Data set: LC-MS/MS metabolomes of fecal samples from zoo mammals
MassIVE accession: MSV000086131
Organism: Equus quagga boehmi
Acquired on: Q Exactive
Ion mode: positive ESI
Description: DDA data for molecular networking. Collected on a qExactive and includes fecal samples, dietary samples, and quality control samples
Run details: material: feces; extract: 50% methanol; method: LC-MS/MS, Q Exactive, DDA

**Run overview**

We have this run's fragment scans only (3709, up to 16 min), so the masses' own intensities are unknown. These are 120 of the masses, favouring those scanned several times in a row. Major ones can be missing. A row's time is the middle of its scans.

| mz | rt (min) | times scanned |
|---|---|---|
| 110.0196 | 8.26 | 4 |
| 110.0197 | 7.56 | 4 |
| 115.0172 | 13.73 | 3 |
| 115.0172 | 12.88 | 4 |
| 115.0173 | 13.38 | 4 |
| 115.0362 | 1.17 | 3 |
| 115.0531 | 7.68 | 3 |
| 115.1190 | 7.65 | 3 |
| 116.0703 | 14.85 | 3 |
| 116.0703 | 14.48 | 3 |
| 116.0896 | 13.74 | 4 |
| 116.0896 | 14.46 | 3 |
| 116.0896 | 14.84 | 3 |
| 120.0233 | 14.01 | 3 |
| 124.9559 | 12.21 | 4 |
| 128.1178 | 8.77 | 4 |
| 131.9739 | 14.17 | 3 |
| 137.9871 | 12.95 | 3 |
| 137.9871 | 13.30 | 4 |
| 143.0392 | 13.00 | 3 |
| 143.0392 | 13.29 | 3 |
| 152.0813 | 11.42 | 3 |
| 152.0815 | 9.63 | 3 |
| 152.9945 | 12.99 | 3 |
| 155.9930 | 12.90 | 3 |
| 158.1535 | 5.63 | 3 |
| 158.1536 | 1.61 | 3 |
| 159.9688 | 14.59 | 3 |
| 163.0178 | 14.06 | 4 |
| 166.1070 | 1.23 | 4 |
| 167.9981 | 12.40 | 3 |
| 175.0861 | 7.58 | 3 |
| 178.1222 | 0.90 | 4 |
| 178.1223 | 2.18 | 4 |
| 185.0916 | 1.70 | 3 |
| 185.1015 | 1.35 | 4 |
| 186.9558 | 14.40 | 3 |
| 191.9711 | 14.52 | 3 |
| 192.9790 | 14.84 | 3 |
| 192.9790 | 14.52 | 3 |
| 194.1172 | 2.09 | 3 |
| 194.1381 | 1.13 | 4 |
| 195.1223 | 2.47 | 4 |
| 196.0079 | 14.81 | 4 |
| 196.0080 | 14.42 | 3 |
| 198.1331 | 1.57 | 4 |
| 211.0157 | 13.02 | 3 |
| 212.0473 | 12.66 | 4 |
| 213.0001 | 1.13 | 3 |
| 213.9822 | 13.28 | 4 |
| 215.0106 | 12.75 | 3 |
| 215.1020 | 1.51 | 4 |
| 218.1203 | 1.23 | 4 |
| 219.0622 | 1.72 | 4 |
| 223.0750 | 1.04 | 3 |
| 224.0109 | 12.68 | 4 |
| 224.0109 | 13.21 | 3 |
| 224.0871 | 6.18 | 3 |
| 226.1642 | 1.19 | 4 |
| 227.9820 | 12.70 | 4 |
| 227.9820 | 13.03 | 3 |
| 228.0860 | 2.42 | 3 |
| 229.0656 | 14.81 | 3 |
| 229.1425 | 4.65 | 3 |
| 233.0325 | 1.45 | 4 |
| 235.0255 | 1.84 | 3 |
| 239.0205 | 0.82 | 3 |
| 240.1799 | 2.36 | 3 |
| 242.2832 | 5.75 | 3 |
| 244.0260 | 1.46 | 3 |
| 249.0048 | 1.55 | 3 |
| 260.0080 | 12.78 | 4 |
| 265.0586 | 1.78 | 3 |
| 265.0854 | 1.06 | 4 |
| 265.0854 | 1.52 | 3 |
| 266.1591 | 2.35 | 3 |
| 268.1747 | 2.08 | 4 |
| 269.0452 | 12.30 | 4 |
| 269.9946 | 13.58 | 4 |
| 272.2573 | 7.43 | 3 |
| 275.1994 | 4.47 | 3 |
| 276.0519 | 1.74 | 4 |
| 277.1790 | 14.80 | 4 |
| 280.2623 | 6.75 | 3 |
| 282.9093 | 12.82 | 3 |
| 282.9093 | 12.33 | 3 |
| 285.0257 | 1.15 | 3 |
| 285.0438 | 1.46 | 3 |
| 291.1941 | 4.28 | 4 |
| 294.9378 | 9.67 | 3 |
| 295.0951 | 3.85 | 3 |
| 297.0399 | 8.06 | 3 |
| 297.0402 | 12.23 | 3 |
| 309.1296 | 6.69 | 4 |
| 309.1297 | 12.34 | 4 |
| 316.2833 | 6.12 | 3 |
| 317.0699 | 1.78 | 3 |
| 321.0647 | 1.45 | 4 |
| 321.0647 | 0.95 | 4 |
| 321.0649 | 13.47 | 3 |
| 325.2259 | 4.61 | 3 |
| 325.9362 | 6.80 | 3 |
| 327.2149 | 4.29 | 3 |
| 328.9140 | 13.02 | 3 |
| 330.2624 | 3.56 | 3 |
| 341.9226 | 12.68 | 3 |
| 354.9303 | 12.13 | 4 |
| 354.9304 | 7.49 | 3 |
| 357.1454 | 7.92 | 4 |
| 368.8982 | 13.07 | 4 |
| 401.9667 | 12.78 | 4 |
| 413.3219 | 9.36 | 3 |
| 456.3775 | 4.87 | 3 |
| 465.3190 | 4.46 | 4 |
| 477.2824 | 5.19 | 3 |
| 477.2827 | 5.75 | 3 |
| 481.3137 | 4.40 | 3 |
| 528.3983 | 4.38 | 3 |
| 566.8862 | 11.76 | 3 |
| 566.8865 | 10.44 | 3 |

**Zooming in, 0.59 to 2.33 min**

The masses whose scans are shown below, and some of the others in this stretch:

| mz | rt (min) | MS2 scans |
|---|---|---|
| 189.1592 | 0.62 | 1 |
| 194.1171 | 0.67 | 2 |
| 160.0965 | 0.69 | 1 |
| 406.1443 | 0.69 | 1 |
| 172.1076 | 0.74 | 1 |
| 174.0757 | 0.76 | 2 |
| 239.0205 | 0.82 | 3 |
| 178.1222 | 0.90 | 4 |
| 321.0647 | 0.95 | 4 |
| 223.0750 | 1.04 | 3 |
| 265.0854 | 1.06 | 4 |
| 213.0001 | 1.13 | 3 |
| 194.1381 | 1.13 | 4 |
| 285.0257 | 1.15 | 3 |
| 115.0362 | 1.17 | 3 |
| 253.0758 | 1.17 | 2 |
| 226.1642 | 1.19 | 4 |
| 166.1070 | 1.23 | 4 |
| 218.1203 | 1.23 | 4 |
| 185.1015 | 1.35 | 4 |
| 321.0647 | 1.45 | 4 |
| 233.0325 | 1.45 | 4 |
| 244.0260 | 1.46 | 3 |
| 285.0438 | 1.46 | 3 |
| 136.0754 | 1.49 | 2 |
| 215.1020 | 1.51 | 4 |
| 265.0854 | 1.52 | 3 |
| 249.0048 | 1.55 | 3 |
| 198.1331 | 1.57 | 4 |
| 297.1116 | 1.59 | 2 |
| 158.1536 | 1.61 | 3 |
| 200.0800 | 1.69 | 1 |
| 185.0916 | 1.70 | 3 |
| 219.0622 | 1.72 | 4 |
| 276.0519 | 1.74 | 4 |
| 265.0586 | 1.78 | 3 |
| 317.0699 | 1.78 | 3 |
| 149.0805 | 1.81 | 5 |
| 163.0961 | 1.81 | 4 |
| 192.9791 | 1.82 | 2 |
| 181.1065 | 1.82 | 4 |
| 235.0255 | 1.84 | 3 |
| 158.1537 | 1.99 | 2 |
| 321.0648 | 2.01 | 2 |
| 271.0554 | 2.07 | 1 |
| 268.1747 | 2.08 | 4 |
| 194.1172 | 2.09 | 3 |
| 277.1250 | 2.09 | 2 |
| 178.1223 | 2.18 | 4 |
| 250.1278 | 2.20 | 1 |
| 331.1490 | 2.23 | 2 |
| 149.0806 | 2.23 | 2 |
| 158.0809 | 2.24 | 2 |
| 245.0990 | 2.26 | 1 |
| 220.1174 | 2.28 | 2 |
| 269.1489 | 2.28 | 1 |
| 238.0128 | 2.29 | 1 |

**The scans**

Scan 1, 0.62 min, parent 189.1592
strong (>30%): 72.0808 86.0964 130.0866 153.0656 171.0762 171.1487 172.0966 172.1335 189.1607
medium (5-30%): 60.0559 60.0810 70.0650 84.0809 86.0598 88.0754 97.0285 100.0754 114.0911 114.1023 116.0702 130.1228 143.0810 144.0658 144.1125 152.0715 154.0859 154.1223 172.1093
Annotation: Composition C9H21N2O2+; not identified further. Confidence 1.00.
Peak formulas, by exact mass:
189.1607 precursor
172.1335 C9H18NO2+
171.1487 C9H19N2O+
154.1223 C9H16NO+
130.1228 C7H16NO+
130.0866 C6H12NO2+
116.0702 C5H10NO2+
114.0911 C6H12NO+
100.0754 C5H10NO+
97.0285 C5H5O2+
88.0754 C4H10NO+
86.0964 C5H12N+
86.0598 C4H8NO+
84.0809 C5H10N+
72.0808 C4H10N+
70.0650 C4H8N+
60.0810 C3H10N+

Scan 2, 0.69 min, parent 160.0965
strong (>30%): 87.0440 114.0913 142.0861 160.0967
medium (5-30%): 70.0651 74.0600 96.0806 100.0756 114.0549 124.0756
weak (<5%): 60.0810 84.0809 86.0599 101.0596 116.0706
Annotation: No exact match. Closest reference: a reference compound, CCCNC(C(=O)O)C(C)O ([M+H]+ 162.1125), shifted by -2.0157 (-H2). Formula C7H13NO3, [M+H]+. The formula is firmer than the structure.
Peak formulas, by exact mass:
160.0967 precursor
142.0861 C7H12NO2+
124.0756 C7H10NO+
116.0706 C5H10NO2+
114.0913 C6H12NO+
114.0549 C5H8NO2+
96.0806 C6H10N+
86.0599 C4H8NO+
74.0600 C3H8NO+
70.0651 C4H8N+

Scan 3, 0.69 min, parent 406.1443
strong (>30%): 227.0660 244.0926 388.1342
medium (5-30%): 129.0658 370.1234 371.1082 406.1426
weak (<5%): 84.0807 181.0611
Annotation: Ion formula probably C15H24N3O10+. Confidence 0.83.
Peak formulas, by exact mass:
406.1426 precursor
388.1342 C15H22N3O9+
371.1082 C15H19N2O9+
370.1234 C15H20N3O8+
244.0926 C9H14N3O5+
227.0660 C9H11N2O5+
181.0611 C8H9N2O3+
129.0658 C5H9N2O2+

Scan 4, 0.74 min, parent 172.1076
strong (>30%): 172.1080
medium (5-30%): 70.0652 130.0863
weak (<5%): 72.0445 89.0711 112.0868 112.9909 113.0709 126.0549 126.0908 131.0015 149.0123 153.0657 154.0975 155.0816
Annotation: Ion C7H14N3O2+, likely [M+H]+ of C7H13N3O2; structure open. Confidence 0.96.
Possible structures for C7H13N3O2 [M+H]+ (probability):
2-(1-carbamimidoylpyrrolidin-2-yl)acetic acid, N=C(N)N1CCCC1CC(=O)O 50%
none of these 50%
Peak formulas, by exact mass:
172.1080 precursor
155.0816 C7H11N2O2+
154.0975 C7H12N3O+
130.0863 C6H12NO2+
126.0549 C6H8NO2+
113.0709 C5H9N2O+
112.0868 C5H10N3+
89.0711 C3H9N2O+
72.0445 C3H6NO+
70.0652 C4H8N+

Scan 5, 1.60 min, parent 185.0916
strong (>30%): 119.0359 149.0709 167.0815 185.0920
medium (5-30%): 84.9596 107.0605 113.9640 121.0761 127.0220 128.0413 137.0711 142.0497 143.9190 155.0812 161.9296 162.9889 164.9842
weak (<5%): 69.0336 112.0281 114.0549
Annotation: Ion C8H13N2O3+, likely [M+H]+ of C8H12N2O3; structure open. Confidence 0.90. Likely class: Diazines.
Peak formulas, by exact mass:
185.0920 precursor
167.0815 C8H11N2O2+
155.0812 C7H11N2O2+
149.0709 C8H9N2O+
142.0497 C6H8NO3+
137.0711 C7H9N2O+
121.0761 C7H9N2+
119.0359 C7H5NO+•
114.0549 C5H8NO2+
107.0605 C6H7N2+
69.0336 C4H5O+

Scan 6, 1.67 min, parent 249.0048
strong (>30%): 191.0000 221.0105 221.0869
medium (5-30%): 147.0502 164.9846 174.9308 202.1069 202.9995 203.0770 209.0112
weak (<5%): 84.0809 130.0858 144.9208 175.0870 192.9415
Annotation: Mass differences fit CO to 221.0105, CH2O2 to 202.9995. Formula: undetermined. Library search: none.

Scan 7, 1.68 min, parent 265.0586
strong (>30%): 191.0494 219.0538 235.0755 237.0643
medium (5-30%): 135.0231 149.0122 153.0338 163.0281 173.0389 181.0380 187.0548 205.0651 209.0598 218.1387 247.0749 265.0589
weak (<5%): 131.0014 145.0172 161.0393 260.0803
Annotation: Likely calcium adduct ion: CaC8H17O7+. Confidence 0.57.

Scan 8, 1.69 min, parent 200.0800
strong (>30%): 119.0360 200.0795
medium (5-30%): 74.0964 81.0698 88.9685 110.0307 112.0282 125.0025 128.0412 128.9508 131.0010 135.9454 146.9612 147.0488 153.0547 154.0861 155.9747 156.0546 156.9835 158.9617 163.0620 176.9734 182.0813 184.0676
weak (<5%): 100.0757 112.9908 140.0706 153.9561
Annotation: By mass alone: 154.0861 C8H12NO2+, 153.0547 C8H9O3+, 81.0698 C6H9+. Formula: undetermined. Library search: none.

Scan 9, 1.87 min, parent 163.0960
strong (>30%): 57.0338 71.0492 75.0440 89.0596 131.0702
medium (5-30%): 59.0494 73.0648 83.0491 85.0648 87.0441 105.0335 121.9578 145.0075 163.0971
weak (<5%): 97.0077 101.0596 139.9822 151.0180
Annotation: Level 3: related to the [M+H]+ ion of Ethylene glycol diglycidyl ether, C(COCC1CO1)OCC1CO1, with -C (-12.0000 Da). Ion C7H15O4+, neutral C7H14O4. The formula is firmer than the structure.
Peak formulas, by exact mass:
163.0971 precursor
131.0702 C6H11O3+
101.0596 C5H9O2+
89.0596 C4H9O2+
87.0441 C4H7O2+
83.0491 C5H7O+
75.0440 C3H7O2+
73.0648 C4H9O+
71.0492 C4H7O+
59.0494 C3H7O+
57.0338 C3H5O+

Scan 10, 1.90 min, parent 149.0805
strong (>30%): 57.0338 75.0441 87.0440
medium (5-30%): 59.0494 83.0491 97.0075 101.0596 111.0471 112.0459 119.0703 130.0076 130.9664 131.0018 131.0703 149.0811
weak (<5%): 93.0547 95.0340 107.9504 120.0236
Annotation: Composition C6H13O4+; not identified further. Confidence 1.00.
Peak formulas, by exact mass:
149.0811 precursor
131.0703 C6H11O3+
119.0703 C5H11O3+
101.0596 C5H9O2+
87.0440 C4H7O2+
83.0491 C5H7O+
75.0441 C3H7O2+
59.0494 C3H7O+
57.0338 C3H5O+

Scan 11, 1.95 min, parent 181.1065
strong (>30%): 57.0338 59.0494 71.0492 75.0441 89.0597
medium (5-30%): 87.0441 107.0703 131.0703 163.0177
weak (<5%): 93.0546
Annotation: Ion C7H17O5+, likely [M+H]+ of C7H16O5; structure open. Confidence 1.00. Likely class: Glycerolipids.
Possible structures for C7H16O5 [M+H]+ (probability):
3-(2-hydroxy-3-methoxypropoxy)propane-1,2-diol, COCC(O)COCC(O)CO 16%
3-[(2S)-3-hydroxy-2-methoxypropoxy]propane-1,2-diol, COC(CO)COCC(O)CO 12%
COCC(CO)OC(CO)CO (in silico) 5%
2-(2-hydroxy-3-methoxypropoxy)propane-1,3-diol, COCC(O)COC(CO)CO 4%
none of these 63%
Peak formulas, by exact mass:
131.0703 C6H11O3+
107.0703 C4H11O3+
93.0546 C3H9O3+
89.0597 C4H9O2+
87.0441 C4H7O2+
75.0441 C3H7O2+
71.0492 C4H7O+
59.0494 C3H7O+
57.0338 C3H5O+

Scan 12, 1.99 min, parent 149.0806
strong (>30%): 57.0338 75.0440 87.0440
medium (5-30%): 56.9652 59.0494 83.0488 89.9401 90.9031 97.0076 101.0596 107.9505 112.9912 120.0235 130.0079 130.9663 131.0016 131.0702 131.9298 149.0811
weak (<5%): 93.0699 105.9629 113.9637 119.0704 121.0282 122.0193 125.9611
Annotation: Composition C6H13O4+; not identified further. Confidence 0.99.
Peak formulas, by exact mass:
149.0811 precursor
131.0702 C6H11O3+
119.0704 C5H11O3+
101.0596 C5H9O2+
87.0440 C4H7O2+
83.0488 C5H7O+
75.0440 C3H7O2+
59.0494 C3H7O+
57.0338 C3H5O+

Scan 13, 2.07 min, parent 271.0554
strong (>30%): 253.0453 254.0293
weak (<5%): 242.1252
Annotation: Level 4: C10H10N2O7 | [M+H]+.
Peak formulas, by exact mass:
254.0293 C10H8NO7+
253.0453 C10H9N2O6+

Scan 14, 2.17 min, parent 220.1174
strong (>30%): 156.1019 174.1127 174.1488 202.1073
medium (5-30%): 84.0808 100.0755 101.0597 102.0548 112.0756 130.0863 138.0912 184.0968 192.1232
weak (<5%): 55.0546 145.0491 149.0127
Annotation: Ion C9H18NO5+, likely [M+H]+ of C9H17NO5; structure open. Confidence 0.96.
Peak formulas, by exact mass:
202.1073 C9H16NO4+
192.1232 C8H18NO4+
184.0968 C9H14NO3+
174.1127 C8H16NO3+
156.1019 C8H14NO2+
138.0912 C8H12NO+
130.0863 C6H12NO2+
112.0756 C6H10NO+
102.0548 C4H8NO2+
101.0597 C5H9O2+
100.0755 C5H10NO+
84.0808 C5H10N+

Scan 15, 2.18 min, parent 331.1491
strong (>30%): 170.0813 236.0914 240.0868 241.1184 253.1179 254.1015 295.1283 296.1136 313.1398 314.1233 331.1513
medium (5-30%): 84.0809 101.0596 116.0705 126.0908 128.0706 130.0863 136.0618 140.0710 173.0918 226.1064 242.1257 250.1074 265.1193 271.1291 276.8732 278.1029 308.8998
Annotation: Ion C14H23N2O7+, likely [M+H]+ of C14H22N2O7; structure open. Confidence 0.76.
Peak formulas, by exact mass:
331.1513 precursor
314.1233 C14H20NO7+
313.1398 C14H21N2O6+
296.1136 C14H18NO6+
295.1283 C14H19N2O5+
278.1029 C14H16NO5+
271.1291 C12H19N2O5+
254.1015 C12H16NO5+
253.1179 C12H17N2O4+
250.1074 C13H16NO4+
241.1184 C11H17N2O4+
240.0868 C11H14NO5+
236.0914 C12H14NO4+
226.1064 C11H16NO4+
173.0918 C7H13N2O3+
170.0813 C8H12NO3+
140.0710 C7H10NO2+
130.0863 C6H12NO2+
128.0706 C6H10NO2+
126.0908 C7H12NO+
116.0705 C5H10NO2+
101.0596 C5H9O2+
84.0809 C5H10N+

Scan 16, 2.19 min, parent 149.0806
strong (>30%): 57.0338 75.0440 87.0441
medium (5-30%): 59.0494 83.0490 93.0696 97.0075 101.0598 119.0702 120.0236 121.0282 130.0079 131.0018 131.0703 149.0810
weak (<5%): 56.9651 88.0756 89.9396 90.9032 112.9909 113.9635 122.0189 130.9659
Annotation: Composition C6H13O4+; not identified further. Confidence 0.99.
Peak formulas, by exact mass:
149.0810 precursor
131.0703 C6H11O3+
119.0702 C5H11O3+
101.0598 C5H9O2+
87.0441 C4H7O2+
83.0490 C5H7O+
75.0440 C3H7O2+
59.0494 C3H7O+
57.0338 C3H5O+

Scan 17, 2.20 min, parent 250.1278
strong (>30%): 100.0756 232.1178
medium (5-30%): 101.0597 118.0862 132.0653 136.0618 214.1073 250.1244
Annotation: Composition C10H20NO6+; not identified further. Confidence 0.99.
Peak formulas, by exact mass:
232.1178 C10H18NO5+
214.1073 C10H16NO4+
132.0653 C5H10NO3+
118.0862 C5H12NO2+
101.0597 C5H9O2+
100.0756 C5H10NO+

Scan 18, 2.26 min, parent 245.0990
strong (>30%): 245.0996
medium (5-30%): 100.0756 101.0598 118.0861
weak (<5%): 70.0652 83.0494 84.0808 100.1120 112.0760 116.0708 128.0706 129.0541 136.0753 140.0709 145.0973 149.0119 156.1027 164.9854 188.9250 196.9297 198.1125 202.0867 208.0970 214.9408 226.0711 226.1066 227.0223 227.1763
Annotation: Ion formula probably C9H18NaO6+. This ion alone may not settle the call.

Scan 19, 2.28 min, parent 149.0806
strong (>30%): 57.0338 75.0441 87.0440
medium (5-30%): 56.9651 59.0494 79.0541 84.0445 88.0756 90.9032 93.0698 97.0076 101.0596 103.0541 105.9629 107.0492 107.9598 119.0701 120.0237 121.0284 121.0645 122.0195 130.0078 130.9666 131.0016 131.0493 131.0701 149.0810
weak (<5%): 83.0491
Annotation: Composition C6H13O4+; not identified further. Confidence 0.99.
Peak formulas, by exact mass:
149.0810 precursor
131.0701 C6H11O3+
119.0701 C5H11O3+
101.0596 C5H9O2+
87.0440 C4H7O2+
83.0491 C5H7O+
75.0441 C3H7O2+
59.0494 C3H7O+
57.0338 C3H5O+

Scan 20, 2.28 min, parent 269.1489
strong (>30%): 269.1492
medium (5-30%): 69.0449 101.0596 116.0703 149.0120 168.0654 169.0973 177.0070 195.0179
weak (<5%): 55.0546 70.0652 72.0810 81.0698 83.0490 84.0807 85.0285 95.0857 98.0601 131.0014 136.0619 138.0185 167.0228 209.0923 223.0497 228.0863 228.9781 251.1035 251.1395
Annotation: By mass alone: 169.0973 C8H13N2O2+, 168.0654 C8H10NO3+, 136.0619 C5H6N5+, 116.0703 C5H10NO2+, 101.0596 C5H9O2+, 85.0285 C4H5O2+, 84.0807 C5H10N+, 72.0810 C4H10N+, 69.0449 C3H5N2+, 55.0546 C4H7+. Formula: undetermined. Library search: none.

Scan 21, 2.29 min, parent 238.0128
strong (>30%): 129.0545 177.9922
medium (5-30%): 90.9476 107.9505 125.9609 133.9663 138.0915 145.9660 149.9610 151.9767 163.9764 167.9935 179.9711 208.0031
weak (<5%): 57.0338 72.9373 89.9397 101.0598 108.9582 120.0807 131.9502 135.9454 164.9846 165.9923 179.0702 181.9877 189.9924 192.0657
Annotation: Reads as inorganic or metal-containing ion. Confidence 0.80.

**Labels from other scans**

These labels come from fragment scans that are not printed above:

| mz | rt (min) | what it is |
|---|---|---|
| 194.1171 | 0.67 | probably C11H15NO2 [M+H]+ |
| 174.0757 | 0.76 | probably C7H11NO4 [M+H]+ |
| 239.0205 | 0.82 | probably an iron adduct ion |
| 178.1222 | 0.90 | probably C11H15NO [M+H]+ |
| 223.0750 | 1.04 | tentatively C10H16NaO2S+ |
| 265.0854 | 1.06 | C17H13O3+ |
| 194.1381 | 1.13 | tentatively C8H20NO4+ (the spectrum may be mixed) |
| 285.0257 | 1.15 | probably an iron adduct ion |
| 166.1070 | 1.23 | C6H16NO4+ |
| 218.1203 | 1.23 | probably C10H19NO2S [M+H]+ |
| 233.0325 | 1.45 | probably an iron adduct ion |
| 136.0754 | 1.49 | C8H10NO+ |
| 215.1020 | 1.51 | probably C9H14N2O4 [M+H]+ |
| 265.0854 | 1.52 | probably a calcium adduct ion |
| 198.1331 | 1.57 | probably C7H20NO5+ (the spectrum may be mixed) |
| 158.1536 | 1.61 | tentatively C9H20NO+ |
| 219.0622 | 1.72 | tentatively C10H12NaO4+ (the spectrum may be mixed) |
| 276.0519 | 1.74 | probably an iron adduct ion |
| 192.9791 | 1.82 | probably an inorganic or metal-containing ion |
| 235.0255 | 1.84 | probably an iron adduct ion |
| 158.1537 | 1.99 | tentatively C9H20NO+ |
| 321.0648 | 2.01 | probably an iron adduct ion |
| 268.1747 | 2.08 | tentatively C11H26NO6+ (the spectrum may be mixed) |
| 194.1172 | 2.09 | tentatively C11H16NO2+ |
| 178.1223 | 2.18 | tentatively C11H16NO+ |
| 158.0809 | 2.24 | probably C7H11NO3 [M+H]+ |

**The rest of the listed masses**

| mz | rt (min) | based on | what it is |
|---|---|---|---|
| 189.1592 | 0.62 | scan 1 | C9H21N2O2+ |
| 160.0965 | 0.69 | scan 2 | probably C7H13NO3 [M+H]+ |
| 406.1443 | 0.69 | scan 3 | tentatively C15H24N3O10+ |
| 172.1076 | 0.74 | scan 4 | probably C7H13N3O2 [M+H]+ |
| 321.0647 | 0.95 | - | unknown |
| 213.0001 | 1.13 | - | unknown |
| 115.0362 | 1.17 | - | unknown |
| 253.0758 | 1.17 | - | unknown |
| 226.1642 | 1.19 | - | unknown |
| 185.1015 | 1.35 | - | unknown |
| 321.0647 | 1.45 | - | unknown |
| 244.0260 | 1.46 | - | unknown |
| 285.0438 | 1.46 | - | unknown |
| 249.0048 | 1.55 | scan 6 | unknown |
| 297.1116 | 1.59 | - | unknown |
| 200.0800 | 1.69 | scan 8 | unknown |
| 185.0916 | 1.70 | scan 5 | probably C8H12N2O3 [M+H]+ |
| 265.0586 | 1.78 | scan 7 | probably a calcium adduct ion |
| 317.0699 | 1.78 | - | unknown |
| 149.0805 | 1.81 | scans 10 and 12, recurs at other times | C6H13O4+ (perhaps background, or a peak's tail) |
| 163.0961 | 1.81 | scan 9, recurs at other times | probably C7H14O4 [M+H]+ (perhaps background, or a peak's tail) |
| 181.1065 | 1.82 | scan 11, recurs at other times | probably C7H16O5 [M+H]+ (perhaps background, or a peak's tail) |
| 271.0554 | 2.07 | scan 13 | probably C10H10N2O7 [M+H]+ |
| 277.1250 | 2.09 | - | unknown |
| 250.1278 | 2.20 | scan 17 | C10H20NO6+ |
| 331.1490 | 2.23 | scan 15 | probably C14H22N2O7 [M+H]+ |
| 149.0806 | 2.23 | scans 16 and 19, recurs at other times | C6H13O4+ (perhaps background, or a peak's tail) |
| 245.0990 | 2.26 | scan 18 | tentatively C9H18NaO6+ |
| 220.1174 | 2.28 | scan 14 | probably C9H17NO5 [M+H]+ |
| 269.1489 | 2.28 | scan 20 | unknown |
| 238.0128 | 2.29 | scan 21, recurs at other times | probably an inorganic or metal-containing ion (perhaps background, or a peak's tail) |